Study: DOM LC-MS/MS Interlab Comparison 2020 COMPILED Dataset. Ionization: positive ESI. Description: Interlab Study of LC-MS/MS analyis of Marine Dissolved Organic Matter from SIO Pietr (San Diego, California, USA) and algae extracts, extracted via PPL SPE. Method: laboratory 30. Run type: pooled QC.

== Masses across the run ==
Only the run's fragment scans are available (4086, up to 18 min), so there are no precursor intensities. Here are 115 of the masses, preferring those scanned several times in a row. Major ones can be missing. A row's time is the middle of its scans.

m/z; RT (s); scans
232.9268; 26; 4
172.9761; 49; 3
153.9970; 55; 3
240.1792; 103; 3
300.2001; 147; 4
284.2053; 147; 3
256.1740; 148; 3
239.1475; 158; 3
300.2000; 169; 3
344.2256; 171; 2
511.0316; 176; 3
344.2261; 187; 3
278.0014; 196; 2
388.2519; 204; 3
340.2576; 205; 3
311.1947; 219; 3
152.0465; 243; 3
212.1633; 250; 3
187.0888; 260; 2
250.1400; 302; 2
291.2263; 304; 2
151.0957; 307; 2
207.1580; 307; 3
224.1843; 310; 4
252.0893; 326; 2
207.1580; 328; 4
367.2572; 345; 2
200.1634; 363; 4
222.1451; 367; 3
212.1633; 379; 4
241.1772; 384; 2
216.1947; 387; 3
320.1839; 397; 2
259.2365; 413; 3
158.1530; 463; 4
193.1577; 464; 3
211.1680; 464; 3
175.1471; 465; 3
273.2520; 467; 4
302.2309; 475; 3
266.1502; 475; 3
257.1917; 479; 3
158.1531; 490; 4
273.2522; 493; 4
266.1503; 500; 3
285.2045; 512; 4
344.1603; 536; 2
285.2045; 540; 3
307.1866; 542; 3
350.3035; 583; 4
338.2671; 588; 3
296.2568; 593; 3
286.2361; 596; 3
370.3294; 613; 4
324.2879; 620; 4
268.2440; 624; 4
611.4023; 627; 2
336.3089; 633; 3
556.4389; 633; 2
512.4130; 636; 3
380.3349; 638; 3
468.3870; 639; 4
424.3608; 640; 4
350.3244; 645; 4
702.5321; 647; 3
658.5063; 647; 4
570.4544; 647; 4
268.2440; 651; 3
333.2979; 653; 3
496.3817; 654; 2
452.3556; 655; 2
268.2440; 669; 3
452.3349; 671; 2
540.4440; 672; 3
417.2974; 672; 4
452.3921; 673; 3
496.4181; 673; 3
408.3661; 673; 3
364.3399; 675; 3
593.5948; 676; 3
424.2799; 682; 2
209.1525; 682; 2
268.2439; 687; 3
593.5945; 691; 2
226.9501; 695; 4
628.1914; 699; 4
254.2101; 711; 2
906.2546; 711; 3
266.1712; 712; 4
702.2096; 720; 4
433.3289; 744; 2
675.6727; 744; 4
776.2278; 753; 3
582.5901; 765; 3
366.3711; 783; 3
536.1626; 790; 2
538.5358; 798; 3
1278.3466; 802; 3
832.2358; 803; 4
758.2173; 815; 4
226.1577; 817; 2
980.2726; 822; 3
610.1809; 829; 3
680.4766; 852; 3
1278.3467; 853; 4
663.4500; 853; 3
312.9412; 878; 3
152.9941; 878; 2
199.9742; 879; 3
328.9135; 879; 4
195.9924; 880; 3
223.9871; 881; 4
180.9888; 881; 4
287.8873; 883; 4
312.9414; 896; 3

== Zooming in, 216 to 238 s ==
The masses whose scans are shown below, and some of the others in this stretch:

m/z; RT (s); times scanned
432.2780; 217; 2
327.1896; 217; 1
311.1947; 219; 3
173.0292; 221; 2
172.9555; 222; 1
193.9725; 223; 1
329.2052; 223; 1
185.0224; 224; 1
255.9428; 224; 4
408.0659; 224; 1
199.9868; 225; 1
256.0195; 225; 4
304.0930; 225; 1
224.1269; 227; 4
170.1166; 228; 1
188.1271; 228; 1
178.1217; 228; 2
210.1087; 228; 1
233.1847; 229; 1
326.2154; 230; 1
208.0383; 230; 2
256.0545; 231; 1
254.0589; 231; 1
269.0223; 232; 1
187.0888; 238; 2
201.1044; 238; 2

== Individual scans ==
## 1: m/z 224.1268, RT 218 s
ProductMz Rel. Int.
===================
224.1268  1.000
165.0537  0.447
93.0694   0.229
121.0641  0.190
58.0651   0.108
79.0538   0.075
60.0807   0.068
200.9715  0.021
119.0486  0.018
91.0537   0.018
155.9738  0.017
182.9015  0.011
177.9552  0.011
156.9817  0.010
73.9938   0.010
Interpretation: The ion is C12H18NO3+.
Peaks:
- m/z 224.1268 C12H18NO3+ precursor
- m/z 165.0537 C9H9O3+ (C3H9N lost)
- m/z 121.0641 C8H9O+ (C4H9NO2 lost)
- m/z 119.0486 C8H7O+ (C4H11NO2 lost)
- m/z 93.0694 C7H9+ (C5H9NO3 lost)
- m/z 91.0537 C7H7+ (C5H11NO3 lost)
- m/z 79.0538 C6H7+ (C6H11NO3 lost)
- m/z 60.0807 C3H10N+ (C9H8O3 lost)
- m/z 58.0651 C3H8N+ (C9H10O3 lost)

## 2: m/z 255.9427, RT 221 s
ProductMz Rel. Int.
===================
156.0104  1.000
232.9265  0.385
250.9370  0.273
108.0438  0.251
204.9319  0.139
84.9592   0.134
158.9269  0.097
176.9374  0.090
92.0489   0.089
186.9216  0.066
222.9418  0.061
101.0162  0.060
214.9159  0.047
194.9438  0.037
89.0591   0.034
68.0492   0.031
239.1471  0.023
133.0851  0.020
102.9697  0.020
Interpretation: No formula scored well. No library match.

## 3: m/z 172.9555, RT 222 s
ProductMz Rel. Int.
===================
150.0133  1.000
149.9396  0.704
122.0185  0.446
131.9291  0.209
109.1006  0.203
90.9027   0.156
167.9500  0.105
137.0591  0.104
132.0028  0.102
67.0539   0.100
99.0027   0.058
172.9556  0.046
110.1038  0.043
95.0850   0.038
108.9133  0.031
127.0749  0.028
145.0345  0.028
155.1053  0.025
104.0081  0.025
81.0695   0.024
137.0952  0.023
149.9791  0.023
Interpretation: Likely iron adduct ion: FeC4H6N2Cl+.

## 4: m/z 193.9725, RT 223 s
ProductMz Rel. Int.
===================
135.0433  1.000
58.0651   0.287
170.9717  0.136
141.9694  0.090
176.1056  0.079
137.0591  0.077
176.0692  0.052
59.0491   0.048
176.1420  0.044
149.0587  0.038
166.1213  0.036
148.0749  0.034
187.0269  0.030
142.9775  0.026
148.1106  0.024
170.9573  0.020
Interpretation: No formula scored well. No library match.

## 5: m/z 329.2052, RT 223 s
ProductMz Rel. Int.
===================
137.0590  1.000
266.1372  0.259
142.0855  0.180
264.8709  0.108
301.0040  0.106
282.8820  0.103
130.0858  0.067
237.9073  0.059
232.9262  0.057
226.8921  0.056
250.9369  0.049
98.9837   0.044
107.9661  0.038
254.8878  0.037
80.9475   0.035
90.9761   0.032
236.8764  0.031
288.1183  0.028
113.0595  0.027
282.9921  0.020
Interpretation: Tentative composition C16H29N2O5+.
Peaks:
- m/z 266.1372 C14H20NO4+
- m/z 142.0855 C7H12NO2+ (C9H17NO3 lost)
- m/z 137.0590 C8H9O2+ (C8H20N2O3 lost)
- m/z 130.0858 C6H12NO2+ (C10H17NO3 lost)

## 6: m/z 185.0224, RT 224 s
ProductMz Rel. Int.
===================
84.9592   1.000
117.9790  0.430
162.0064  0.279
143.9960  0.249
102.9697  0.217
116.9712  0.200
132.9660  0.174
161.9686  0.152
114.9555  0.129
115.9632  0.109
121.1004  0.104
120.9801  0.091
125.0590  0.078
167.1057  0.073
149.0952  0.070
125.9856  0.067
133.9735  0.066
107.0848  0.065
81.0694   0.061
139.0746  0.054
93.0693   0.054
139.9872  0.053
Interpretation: Likely inorganic or metal-containing ion. A better scan would help confirm this.

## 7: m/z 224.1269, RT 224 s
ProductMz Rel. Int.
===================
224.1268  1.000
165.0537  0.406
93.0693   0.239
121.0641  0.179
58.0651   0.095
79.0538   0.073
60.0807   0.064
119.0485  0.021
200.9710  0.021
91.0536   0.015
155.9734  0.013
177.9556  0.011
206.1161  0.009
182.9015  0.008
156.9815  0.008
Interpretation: The ion is C12H18NO3+.
Peaks:
- m/z 224.1268 C12H18NO3+ precursor
- m/z 165.0537 C9H9O3+ (C3H9N lost)
- m/z 121.0641 C8H9O+ (C4H9NO2 lost)
- m/z 119.0485 C8H7O+ (C4H11NO2 lost)
- m/z 93.0693 C7H9+ (C5H9NO3 lost)
- m/z 79.0538 C6H7+ (C6H11NO3 lost)
- m/z 60.0807 C3H10N+ (C9H8O3 lost)
- m/z 58.0651 C3H8N+ (C9H10O3 lost)

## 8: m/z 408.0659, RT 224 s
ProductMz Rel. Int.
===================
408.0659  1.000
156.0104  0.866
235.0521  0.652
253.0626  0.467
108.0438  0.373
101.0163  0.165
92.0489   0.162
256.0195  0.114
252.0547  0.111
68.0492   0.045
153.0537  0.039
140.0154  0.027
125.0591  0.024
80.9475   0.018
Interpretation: Tentative composition C17H18N3O5S2+. Likely class: Benzene and substituted derivatives.
Peaks:
- m/z 408.0659 C17H18N3O5S2+ precursor
- m/z 256.0195 C9H10N3O2S2+ (C8H8O3 lost)
- m/z 253.0626 C11H13N2O3S+ (C6H5NO2S lost)
- m/z 252.0547 C11H12N2O3S+•
- m/z 235.0521 C11H11N2O2S+ (C6H7NO3S lost)
- m/z 156.0104 C6H6NO2S+
- m/z 153.0537 C8H9O3+
- m/z 108.0438 C6H6NO+
- m/z 101.0163 C3H5N2S+
- m/z 92.0489 C6H6N+
- m/z 68.0492 C4H6N+

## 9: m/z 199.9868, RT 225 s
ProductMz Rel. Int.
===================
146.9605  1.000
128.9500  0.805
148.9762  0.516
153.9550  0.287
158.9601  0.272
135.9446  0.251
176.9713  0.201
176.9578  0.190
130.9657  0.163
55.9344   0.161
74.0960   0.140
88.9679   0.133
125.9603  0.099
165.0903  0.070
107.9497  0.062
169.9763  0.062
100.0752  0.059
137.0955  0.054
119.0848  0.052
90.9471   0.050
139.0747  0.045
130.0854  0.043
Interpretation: Likely inorganic or metal-containing ion.

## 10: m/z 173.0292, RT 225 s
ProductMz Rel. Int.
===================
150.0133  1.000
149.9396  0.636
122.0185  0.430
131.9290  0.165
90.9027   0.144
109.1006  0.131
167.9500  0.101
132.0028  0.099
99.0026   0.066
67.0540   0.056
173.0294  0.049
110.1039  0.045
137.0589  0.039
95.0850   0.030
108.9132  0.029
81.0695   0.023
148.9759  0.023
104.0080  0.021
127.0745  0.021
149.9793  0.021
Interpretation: Likely inorganic or metal-containing ion. A better scan would help confirm this.

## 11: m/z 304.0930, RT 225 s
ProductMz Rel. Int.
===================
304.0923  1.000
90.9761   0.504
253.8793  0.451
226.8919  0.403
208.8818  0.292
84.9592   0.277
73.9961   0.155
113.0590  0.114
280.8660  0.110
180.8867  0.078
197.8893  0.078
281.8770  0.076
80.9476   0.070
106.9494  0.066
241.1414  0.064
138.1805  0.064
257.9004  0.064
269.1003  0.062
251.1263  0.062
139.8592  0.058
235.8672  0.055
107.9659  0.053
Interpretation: Tentative composition C14H19KNO4+. This ion alone may not settle the call.

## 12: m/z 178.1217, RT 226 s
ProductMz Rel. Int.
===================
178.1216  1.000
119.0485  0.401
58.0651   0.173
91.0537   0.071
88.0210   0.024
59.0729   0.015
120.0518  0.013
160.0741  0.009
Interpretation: The ion is C11H16NO+.
Peaks:
- m/z 178.1216 C11H16NO+ precursor
- m/z 119.0485 C8H7O+ (C3H9N lost)
- m/z 91.0537 C7H7+ (C4H9NO lost)
- m/z 58.0651 C3H8N+ (C8H8O lost)

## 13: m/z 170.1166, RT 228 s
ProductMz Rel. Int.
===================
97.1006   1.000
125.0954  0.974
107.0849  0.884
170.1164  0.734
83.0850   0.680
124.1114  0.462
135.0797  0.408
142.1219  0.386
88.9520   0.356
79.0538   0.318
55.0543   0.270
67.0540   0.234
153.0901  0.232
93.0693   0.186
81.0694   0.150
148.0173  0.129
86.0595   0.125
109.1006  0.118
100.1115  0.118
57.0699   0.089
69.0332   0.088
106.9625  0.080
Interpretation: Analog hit: Azelaic acid | O=C(O)CCCCCCCC(=O)O | [M+H-H2O]+ | delta -0.9840 | +HN -O. Ion formula C9H16NO2+. Treat the relationship as a lead only.
Peaks:
- m/z 170.1164 C9H16NO2+ precursor
- m/z 153.0901 C9H13O2+ (NH3 lost)
- m/z 135.0797 C9H11O+ (H2O + NH3 lost)
- m/z 125.0954 C8H13O+ (CH3NO lost)
- m/z 124.1114 C8H14N+ (CH2O2 lost)
- m/z 107.0849 C8H11+ (CH5NO2 lost)
- m/z 100.1115 C6H14N+ (C3H2O2 lost)
- m/z 97.1006 C7H13+ (C2H3NO2 lost)
- m/z 93.0693 C7H9+ (C2H7NO2 lost)
- m/z 83.0850 C6H11+ (C3H5NO2 lost)
- m/z 81.0694 C6H9+ (C3H7NO2 lost)
- m/z 79.0538 C6H7+ (C3H9NO2 lost)
- m/z 69.0332 C4H5O+ (C5H11NO lost)
- m/z 67.0540 C5H7+ (C4H9NO2 lost)
- m/z 55.0543 C4H7+ (C5H9NO2 lost)

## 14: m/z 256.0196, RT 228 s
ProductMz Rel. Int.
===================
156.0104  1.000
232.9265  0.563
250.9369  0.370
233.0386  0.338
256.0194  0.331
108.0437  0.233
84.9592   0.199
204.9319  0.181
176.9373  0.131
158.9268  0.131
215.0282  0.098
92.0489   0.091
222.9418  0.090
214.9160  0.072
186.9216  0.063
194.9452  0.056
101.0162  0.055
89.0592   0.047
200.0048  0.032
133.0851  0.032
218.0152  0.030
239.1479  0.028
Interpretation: [M+H]+ of C9H9N3O2S2; best candidate, uncertain: Sulfathiazole, Nc1ccc(S(=O)(=O)Nc2nccs2)cc1. Much of the strong signal is not assigned to this ion.

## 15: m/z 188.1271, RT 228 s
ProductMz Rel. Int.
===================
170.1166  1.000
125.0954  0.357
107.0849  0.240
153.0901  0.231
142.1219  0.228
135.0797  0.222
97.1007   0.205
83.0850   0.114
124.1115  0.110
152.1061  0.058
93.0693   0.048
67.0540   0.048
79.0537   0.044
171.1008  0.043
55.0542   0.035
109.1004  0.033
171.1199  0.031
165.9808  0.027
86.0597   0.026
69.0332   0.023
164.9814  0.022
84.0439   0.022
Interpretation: [M+H]+ of C9H17NO3; best candidate, uncertain: 9-amino-9-oxononanoic acid, NC(=O)CCCCCCCC(=O)O. Likely class: Fatty Acyls.
Chance of each structure for C9H17NO3 [M+H]+:
- 9-amino-9-oxononanoic acid, NC(=O)CCCCCCCC(=O)O (0.52)
- 8-amino-7-oxononanoic acid, CC(N)C(=O)CCCCCC(=O)O (0.07)
- 8-amino-2-methyl-8-oxooctanoic acid, CC(CCCCCC(N)=O)C(=O)O (0.05)
- something else (0.36)
Peaks:
- m/z 171.1008 C9H15O3+ (NH3 lost)
- m/z 170.1166 C9H16NO2+ (H2O lost)
- m/z 153.0901 C9H13O2+ (H2O + NH3 lost)
- m/z 152.1061 C9H14NO+ (2 H2O lost)
- m/z 142.1219 C8H16NO+ (CH2O2 lost)
- m/z 135.0797 C9H11O+ (2 H2O + NH3 lost)
- m/z 125.0954 C8H13O+ (CH5NO2 lost)
- m/z 124.1115 C8H14N+ (CH2O2 + H2O lost)
- m/z 107.0849 C8H11+
- m/z 97.1007 C7H13+ (C2H5NO3 lost)
- m/z 93.0693 C7H9+
- m/z 83.0850 C6H11+ (C3H7NO3 lost)
- m/z 79.0537 C6H7+
- m/z 67.0540 C5H7+ (C4H11NO3 lost)

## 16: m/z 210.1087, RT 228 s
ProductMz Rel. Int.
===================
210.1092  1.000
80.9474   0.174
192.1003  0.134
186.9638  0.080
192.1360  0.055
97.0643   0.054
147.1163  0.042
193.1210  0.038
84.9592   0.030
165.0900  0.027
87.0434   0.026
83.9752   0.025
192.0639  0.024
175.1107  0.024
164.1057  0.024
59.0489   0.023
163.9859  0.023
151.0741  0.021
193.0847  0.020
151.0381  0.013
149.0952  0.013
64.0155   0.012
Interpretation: Appears at about the same time as scan 15, and together they fit one molecule, C9H17NO3, as [M+H]+ there and [M+Na]+ here. The ion is then C9H17NNaO3+.

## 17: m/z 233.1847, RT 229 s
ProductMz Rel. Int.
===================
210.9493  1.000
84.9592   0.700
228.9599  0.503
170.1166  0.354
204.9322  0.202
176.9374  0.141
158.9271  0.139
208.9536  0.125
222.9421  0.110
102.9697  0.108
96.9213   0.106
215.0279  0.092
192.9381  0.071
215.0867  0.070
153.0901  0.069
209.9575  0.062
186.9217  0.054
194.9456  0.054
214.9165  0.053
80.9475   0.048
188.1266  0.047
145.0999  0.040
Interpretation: Tentative composition C11H25N2O3+. A better scan would help confirm this. Much of the strong signal is not assigned to this ion.

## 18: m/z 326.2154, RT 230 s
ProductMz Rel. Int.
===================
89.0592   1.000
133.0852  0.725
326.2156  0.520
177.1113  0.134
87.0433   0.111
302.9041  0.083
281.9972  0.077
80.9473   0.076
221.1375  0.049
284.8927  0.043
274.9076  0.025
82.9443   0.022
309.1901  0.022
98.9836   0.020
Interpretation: Ion C14H32NO7+, likely [M+NH4]+ of C14H28O7; structure open.
Chance of each structure:
- 21-Crown-7, C1COCCOCCOCCOCCOCCOCCO1 as [M+NH4]+ (0.45)
- C=COCCOCCOCCOCCOCCOCCO as [M+NH4]+ (0.12)
- 2-methyl-1,3,6,9,12,15,18-heptaoxacycloicosane, CC1OCCOCCOCCOCCOCCOCCO1 as [M+NH4]+ (0.07)
- NCCOCCOCCOCCOCCOCCOCCO as [M+H]+ (0.03)
- something else (0.33)
Peaks:
- m/z 326.2156 C14H32NO7+ precursor
- m/z 221.1375 C10H21O5+ (C4H11NO2 lost)
- m/z 177.1113 C8H17O4+ (C6H15NO3 lost)
- m/z 133.0852 C6H13O3+ (C8H19NO4 lost)
- m/z 89.0592 C4H9O2+
- m/z 87.0433 C4H7O2+

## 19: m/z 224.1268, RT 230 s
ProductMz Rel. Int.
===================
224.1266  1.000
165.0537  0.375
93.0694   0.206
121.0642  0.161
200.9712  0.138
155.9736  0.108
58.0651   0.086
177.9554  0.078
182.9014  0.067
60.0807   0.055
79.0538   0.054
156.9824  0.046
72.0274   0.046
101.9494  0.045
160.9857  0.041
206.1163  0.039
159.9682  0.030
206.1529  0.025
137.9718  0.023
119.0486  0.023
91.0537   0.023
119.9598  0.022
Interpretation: The ion is C12H18NO3+.
Peaks:
- m/z 224.1266 C12H18NO3+ precursor
- m/z 206.1163 C12H16NO2+ (H2O lost)
- m/z 165.0537 C9H9O3+ (C3H9N lost)
- m/z 121.0642 C8H9O+ (C4H9NO2 lost)
- m/z 119.0486 C8H7O+ (C4H11NO2 lost)
- m/z 93.0694 C7H9+ (C5H9NO3 lost)
- m/z 91.0537 C7H7+ (C5H11NO3 lost)
- m/z 79.0538 C6H7+ (C6H11NO3 lost)
- m/z 60.0807 C3H10N+ (C9H8O3 lost)
- m/z 58.0651 C3H8N+ (C9H10O3 lost)

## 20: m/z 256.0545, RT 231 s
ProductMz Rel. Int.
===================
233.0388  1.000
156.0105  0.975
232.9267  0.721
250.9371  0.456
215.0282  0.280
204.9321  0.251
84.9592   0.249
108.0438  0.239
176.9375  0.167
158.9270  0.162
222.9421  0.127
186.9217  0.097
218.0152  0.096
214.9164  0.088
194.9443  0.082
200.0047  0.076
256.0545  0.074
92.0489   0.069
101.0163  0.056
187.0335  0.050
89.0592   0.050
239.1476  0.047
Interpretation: No formula scored well. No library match.

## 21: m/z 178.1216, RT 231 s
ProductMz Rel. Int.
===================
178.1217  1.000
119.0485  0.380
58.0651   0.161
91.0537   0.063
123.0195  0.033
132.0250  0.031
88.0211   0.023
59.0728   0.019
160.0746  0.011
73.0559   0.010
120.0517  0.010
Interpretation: The ion is C11H16NO+.
Chance of each structure for C11H16NO [M]+:
- (3-formylphenyl)methyl-trimethylazanium, C[N+](C)(C)Cc1cccc(C=O)c1 (0.09)
- (2-formylphenyl)methyl-trimethylazanium, C[N+](C)(C)Cc1ccccc1C=O (0.09)
- trimethyl(phenacyl)azanium, C[N+](C)(C)CC(=O)c1ccccc1 (0.09)
- (4-formylphenyl)methyl-trimethylazanium, C[N+](C)(C)Cc1ccc(C=O)cc1 (0.04)
- something else (0.69)
Peaks:
- m/z 178.1217 C11H16NO+ precursor
- m/z 119.0485 C8H7O+ (C3H9N lost)
- m/z 91.0537 C7H7+ (C4H9NO lost)
- m/z 58.0651 C3H8N+ (C8H8O lost)

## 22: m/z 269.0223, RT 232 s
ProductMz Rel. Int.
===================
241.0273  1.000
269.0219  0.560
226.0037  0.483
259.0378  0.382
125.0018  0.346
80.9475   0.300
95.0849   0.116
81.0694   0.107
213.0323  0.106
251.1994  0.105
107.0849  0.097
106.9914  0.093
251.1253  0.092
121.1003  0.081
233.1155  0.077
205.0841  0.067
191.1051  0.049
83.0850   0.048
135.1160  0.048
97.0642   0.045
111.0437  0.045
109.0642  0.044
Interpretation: Precursor loses CO to 241.0273. No formula scored well. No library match.

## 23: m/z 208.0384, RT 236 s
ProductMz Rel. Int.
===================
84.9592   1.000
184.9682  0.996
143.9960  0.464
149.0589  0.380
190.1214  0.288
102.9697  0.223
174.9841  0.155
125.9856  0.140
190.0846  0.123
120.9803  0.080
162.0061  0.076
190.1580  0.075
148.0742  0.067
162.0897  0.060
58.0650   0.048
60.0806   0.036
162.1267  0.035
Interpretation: Likely calcium adduct ion: CaC7H10N3O2+.

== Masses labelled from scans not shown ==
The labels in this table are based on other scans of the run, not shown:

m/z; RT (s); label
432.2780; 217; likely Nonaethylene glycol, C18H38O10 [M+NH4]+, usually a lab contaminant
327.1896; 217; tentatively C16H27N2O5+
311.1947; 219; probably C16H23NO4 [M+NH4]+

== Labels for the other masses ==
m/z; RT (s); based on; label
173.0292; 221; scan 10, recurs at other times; probably an inorganic or metal-containing ion (perhaps background, or a peak's tail)
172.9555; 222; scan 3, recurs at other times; probably an iron adduct ion (perhaps background, or a peak's tail)
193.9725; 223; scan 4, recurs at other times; unknown (perhaps background, or a peak's tail)
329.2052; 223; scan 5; tentatively C16H29N2O5+
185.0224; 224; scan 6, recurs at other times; probably an inorganic or metal-containing ion (perhaps background, or a peak's tail)
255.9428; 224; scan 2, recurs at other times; unknown (perhaps background, or a peak's tail)
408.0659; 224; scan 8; tentatively C17H18N3O5S2+
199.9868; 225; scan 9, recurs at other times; probably an inorganic or metal-containing ion (perhaps background, or a peak's tail)
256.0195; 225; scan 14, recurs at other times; tentatively Sulfathiazole, C9H9N3O2S2 [M+H]+ (the spectrum may be mixed), often an added standard (perhaps background, or a peak's tail)
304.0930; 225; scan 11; tentatively C14H19KNO4+
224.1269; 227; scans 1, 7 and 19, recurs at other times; C12H18NO3+ (perhaps background, or a peak's tail)
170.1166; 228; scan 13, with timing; probably [M+H-H2O]+ of the molecule that gives 188.1271 (tentatively 9-amino-9-oxononanoic acid)
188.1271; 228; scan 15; tentatively 9-amino-9-oxononanoic acid, C9H17NO3 [M+H]+
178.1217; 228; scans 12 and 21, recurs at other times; C11H16NO+ (perhaps background, or a peak's tail)
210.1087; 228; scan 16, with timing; probably [M+Na]+ of the molecule that gives 188.1271 (tentatively 9-amino-9-oxononanoic acid)
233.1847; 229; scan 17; tentatively C11H25N2O3+ (the spectrum may be mixed)
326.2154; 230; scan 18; probably C14H28O7 [M+NH4]+
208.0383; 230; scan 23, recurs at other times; probably a calcium adduct ion (perhaps background, or a peak's tail)
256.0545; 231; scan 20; unknown
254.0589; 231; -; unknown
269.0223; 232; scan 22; unknown
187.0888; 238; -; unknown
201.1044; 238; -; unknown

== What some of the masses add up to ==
- At 228 s, 3 masses probably come from one molecule, tentatively 9-amino-9-oxononanoic acid (C9H17NO3): 188.1271 [M+H]+, 210.1087 [M+Na]+ and 170.1166 [M+H-H2O]+.